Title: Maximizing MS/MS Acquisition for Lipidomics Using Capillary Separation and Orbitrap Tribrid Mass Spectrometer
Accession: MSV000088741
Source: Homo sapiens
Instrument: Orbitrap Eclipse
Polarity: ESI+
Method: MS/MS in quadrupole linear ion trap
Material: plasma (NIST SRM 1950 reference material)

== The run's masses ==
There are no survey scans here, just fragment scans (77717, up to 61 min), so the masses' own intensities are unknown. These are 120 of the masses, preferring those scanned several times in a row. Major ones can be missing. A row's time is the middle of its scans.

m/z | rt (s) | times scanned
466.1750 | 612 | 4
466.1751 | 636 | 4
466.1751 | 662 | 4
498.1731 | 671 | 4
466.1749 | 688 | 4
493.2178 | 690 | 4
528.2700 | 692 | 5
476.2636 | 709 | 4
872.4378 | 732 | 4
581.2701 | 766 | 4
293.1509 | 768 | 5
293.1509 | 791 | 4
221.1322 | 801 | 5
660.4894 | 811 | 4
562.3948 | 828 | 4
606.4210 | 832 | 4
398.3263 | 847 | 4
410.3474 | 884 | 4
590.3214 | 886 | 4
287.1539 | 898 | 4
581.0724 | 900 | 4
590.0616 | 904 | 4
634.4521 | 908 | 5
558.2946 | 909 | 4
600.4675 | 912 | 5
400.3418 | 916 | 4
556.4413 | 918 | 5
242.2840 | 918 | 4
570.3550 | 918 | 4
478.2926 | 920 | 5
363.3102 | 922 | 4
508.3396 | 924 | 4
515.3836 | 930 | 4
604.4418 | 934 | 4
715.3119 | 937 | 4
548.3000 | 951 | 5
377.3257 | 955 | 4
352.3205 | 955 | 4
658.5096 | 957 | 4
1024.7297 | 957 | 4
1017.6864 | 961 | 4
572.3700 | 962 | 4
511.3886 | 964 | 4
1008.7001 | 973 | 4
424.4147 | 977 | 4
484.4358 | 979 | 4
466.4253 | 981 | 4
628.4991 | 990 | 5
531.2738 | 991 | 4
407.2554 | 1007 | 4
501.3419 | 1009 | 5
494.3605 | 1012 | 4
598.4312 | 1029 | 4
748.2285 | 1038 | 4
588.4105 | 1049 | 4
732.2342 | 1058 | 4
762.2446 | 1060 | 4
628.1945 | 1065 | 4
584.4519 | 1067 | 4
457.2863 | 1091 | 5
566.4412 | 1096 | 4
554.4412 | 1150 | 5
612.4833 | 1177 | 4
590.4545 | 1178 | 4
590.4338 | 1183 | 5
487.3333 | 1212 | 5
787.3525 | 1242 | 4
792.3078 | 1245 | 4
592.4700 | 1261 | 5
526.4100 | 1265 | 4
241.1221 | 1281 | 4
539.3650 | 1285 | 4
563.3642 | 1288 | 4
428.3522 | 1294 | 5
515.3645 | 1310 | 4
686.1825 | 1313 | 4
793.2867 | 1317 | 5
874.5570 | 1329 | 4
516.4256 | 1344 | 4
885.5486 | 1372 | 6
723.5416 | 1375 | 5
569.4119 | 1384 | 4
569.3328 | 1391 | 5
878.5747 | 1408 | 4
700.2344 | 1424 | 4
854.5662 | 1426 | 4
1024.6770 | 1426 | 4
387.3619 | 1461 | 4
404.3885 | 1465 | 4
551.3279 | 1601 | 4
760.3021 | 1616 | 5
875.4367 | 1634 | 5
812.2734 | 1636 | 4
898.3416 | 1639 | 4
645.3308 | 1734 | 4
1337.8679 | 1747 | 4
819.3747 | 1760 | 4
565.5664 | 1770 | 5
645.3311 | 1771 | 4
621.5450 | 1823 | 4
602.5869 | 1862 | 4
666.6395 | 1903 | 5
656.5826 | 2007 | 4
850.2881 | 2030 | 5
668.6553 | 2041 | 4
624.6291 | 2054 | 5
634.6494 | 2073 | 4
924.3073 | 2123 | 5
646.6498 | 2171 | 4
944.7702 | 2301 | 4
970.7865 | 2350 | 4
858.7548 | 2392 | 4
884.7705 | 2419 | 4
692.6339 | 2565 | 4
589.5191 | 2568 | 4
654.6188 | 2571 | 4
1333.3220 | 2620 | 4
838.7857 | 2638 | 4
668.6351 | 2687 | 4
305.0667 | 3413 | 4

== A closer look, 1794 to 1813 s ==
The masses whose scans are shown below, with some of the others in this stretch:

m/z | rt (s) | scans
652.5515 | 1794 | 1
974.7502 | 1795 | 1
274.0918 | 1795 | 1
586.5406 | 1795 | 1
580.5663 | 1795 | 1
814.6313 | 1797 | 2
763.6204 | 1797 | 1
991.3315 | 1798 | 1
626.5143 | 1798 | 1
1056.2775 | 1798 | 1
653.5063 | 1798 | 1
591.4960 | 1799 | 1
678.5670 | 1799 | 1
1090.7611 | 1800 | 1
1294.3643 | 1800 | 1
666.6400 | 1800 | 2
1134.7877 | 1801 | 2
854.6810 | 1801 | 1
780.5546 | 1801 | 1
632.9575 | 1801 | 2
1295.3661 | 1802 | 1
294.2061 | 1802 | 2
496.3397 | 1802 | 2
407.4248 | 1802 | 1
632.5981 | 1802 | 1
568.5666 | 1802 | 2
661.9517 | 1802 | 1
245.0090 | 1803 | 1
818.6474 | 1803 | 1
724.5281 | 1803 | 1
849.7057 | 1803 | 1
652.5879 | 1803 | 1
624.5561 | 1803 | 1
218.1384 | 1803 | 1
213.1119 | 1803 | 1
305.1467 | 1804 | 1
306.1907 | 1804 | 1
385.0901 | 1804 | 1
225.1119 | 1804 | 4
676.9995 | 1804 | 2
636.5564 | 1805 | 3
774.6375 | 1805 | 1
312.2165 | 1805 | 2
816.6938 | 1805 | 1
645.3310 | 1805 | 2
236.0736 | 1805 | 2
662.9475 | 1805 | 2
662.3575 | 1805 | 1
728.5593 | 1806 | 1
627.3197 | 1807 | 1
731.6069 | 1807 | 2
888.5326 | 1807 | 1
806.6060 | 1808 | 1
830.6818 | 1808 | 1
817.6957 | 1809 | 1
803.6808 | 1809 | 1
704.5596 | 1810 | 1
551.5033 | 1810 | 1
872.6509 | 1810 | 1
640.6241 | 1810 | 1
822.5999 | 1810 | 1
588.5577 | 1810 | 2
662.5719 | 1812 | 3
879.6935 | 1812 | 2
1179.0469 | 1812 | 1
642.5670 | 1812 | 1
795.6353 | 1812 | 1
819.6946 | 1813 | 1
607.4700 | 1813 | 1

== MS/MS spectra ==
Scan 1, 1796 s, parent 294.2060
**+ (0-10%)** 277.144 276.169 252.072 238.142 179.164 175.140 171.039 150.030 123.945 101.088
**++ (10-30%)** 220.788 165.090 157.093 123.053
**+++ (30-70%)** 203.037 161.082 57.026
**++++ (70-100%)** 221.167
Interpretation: Tentative composition C17H28NO3+. A better scan would help confirm this. Some main peaks are unassigned, so the spectrum may be mixed.

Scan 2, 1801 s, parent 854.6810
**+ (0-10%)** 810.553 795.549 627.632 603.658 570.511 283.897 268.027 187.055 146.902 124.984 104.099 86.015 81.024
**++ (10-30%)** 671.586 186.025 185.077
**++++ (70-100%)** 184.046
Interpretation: Tentative composition C49H94N2O7P+. What was isolated is the M+1 isotope of that ion.

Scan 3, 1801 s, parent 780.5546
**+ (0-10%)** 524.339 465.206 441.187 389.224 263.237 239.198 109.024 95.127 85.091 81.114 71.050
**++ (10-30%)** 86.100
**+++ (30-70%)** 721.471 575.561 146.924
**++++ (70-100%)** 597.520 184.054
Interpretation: Tentative composition C44H79NO8P+.

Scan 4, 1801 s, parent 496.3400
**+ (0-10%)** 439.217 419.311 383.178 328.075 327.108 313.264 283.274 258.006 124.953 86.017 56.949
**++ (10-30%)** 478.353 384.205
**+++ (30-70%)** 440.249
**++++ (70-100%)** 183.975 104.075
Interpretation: Tentative composition C24H51NO7P+.

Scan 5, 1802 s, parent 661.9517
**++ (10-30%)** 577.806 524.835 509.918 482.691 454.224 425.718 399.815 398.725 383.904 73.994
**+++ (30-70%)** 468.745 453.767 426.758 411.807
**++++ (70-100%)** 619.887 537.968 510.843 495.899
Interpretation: Reads as inorganic or metal-containing ion. Confidence 0.65.

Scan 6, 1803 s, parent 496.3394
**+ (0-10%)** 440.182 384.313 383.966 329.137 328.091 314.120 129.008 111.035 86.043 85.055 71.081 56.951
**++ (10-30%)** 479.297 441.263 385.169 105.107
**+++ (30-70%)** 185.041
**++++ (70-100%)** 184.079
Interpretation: Tentative composition C24H51NO7P+. A better scan would help confirm this. Some main peaks are unassigned, so the spectrum may be mixed.

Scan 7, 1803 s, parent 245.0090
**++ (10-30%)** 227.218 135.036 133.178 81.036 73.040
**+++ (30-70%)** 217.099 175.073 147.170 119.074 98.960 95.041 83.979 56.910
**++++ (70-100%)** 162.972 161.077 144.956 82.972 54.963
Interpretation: No formula scored well. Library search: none.

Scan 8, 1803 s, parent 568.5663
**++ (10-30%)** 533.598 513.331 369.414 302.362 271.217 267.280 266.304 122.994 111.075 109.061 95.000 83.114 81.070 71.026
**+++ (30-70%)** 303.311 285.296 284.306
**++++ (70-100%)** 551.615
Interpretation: Tentative composition C36H74NO3+. Some main peaks are unassigned, so the spectrum may be mixed.

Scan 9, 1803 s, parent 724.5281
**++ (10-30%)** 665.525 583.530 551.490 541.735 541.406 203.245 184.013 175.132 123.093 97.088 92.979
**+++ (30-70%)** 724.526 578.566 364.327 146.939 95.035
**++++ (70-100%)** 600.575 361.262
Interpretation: Tentative composition C41H75NO7P+. A better scan would help confirm this.

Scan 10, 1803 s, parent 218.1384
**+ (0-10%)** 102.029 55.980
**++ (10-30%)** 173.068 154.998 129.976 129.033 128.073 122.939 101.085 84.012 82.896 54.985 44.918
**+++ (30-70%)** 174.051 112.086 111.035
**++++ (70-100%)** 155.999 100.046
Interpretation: Tentative composition C10H20NO4+. A better scan would help confirm this. Some main peaks are unassigned, so the spectrum may be mixed.

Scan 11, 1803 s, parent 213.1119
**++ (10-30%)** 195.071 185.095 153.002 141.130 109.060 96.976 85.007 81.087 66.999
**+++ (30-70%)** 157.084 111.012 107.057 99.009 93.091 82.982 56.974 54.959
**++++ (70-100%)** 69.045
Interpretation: No formula scored well. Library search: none.

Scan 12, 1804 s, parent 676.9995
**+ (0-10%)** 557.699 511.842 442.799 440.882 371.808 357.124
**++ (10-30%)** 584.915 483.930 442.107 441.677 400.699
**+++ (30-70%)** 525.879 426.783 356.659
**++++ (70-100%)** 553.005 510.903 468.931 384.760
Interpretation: Reads as inorganic or metal-containing ion. Confidence 0.65.

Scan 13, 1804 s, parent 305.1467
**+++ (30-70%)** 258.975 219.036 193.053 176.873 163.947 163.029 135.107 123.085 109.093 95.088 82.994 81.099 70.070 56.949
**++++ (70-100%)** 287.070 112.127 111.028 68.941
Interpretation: Tentative composition C14H22N2NaO4+. This ion alone may not settle the call. Some main peaks are unassigned, so the spectrum may be mixed.

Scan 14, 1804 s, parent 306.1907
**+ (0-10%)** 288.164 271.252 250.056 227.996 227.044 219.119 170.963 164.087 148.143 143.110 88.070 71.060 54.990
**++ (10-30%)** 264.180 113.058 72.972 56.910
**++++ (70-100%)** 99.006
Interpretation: Precursor loses C2H2O to 264.180. No formula scored well. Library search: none.

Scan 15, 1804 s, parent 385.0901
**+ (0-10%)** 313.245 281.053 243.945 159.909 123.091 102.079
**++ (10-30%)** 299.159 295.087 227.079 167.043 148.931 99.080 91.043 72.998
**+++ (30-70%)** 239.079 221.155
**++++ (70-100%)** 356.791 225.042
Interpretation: No formula scored well. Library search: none.

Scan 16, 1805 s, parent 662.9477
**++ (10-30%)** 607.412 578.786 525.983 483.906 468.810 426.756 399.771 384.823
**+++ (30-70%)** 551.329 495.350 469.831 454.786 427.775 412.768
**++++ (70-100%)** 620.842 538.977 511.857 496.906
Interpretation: Reads as inorganic or metal-containing ion. Confidence 0.65.

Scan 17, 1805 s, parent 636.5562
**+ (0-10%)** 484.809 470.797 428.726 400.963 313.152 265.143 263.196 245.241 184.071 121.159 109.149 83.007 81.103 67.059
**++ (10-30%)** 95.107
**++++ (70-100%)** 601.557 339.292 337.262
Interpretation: Tentative composition C39H74NO5+.

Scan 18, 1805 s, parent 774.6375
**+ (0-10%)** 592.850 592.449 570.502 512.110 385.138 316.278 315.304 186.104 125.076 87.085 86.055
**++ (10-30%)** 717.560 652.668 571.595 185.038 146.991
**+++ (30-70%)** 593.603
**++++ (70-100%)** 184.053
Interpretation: Ion formula C44H89NO7P+; adduct and structure open. A better scan would help confirm this.

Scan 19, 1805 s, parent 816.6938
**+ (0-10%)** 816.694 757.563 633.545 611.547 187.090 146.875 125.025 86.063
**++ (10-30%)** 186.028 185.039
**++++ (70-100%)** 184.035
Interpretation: Tentative composition C46H95N3O6P+. This ion alone may not settle the call.

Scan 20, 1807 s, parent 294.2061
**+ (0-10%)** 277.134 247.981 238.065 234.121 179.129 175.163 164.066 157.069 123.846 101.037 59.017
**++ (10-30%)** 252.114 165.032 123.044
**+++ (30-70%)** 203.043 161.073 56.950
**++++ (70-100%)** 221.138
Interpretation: Tentative composition C17H28NO3+. Some main peaks are unassigned, so the spectrum may be mixed.

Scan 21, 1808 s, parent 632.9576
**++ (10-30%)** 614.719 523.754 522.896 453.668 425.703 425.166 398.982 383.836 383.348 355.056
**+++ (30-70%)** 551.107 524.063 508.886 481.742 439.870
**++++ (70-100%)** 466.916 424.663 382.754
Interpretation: Reads as inorganic or metal-containing ion. Confidence 0.65.

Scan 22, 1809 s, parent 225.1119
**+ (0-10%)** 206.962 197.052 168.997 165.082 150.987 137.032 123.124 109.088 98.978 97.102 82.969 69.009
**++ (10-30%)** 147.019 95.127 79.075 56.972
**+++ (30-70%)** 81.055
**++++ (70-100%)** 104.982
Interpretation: Ion formula C12H17O4+; adduct and structure open. A better scan would help confirm this.

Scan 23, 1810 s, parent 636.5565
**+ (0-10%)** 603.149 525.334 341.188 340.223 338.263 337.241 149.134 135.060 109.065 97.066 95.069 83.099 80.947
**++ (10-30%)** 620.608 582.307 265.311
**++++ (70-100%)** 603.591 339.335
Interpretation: Tentative composition C39H74NO5+. Some main peaks are unassigned, so the spectrum may be mixed.

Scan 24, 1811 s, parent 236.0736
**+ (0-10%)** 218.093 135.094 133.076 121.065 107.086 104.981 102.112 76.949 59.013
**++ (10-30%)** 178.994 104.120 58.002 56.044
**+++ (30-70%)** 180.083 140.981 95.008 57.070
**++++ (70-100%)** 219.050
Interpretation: No formula scored well. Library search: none.

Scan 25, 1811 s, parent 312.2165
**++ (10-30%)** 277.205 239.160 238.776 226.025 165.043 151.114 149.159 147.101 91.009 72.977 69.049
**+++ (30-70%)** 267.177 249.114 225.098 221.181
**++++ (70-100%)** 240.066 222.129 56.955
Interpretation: Tentative composition C17H30NO4+. Some main peaks are unassigned, so the spectrum may be mixed.

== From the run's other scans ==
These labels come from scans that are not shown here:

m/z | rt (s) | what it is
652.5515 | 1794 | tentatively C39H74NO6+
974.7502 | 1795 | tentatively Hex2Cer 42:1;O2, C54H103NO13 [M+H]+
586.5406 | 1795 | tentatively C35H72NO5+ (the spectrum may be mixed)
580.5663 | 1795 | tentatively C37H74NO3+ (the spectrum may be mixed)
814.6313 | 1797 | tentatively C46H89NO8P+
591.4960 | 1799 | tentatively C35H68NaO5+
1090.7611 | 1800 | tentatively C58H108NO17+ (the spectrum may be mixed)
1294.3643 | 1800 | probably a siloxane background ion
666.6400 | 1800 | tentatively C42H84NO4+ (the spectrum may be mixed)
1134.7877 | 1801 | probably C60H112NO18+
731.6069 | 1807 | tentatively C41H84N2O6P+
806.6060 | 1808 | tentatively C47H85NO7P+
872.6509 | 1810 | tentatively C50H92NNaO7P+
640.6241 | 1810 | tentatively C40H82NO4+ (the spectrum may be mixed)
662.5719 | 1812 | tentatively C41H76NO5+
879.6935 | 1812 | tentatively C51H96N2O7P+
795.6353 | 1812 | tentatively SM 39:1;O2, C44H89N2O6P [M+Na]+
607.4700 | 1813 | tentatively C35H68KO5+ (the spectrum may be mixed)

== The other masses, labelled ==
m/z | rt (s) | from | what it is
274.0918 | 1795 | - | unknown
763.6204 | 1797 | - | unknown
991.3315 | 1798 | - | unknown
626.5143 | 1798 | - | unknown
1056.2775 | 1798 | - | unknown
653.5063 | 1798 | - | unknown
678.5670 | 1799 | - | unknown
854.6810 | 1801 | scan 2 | perhaps an isotope peak of C49H94N2O7P+
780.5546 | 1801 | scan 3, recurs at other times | tentatively C44H79NO8P+ (perhaps background, or a peak's tail)
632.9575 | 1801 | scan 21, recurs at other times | probably an inorganic or metal-containing ion (perhaps background, or a peak's tail)
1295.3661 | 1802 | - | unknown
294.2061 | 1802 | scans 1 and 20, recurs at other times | tentatively C17H28NO3+ (the spectrum may be mixed) (perhaps background, or a peak's tail)
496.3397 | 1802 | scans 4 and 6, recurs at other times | tentatively C24H51NO7P+ (perhaps background, or a peak's tail)
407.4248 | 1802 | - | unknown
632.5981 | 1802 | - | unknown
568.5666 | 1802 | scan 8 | tentatively C36H74NO3+ (the spectrum may be mixed)
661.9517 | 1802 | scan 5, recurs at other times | probably an inorganic or metal-containing ion (perhaps background, or a peak's tail)
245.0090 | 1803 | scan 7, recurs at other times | unknown (perhaps background, or a peak's tail)
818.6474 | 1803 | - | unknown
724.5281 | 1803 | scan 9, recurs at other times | tentatively C41H75NO7P+ (perhaps background, or a peak's tail)
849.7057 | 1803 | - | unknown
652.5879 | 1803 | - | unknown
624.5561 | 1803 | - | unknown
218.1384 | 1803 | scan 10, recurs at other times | tentatively C10H20NO4+ (the spectrum may be mixed) (perhaps background, or a peak's tail)
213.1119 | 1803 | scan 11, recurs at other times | unknown (perhaps background, or a peak's tail)
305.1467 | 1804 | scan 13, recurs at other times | tentatively C14H22N2NaO4+ (the spectrum may be mixed) (perhaps background, or a peak's tail)
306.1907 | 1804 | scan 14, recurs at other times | unknown (perhaps background, or a peak's tail)
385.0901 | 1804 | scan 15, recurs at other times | unknown (perhaps background, or a peak's tail)
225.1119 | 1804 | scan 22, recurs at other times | probably C12H17O4+ (perhaps background, or a peak's tail)
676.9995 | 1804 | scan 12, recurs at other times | probably an inorganic or metal-containing ion (perhaps background, or a peak's tail)
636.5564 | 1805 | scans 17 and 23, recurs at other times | tentatively C39H74NO5+ (perhaps background, or a peak's tail)
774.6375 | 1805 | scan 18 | probably C44H89NO7P+
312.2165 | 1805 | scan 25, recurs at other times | tentatively C17H30NO4+ (the spectrum may be mixed) (perhaps background, or a peak's tail)
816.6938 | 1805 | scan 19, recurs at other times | tentatively C46H95N3O6P+ (perhaps background, or a peak's tail)
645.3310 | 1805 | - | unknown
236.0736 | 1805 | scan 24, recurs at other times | unknown (perhaps background, or a peak's tail)
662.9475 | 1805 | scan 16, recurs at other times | probably an inorganic or metal-containing ion (perhaps background, or a peak's tail)
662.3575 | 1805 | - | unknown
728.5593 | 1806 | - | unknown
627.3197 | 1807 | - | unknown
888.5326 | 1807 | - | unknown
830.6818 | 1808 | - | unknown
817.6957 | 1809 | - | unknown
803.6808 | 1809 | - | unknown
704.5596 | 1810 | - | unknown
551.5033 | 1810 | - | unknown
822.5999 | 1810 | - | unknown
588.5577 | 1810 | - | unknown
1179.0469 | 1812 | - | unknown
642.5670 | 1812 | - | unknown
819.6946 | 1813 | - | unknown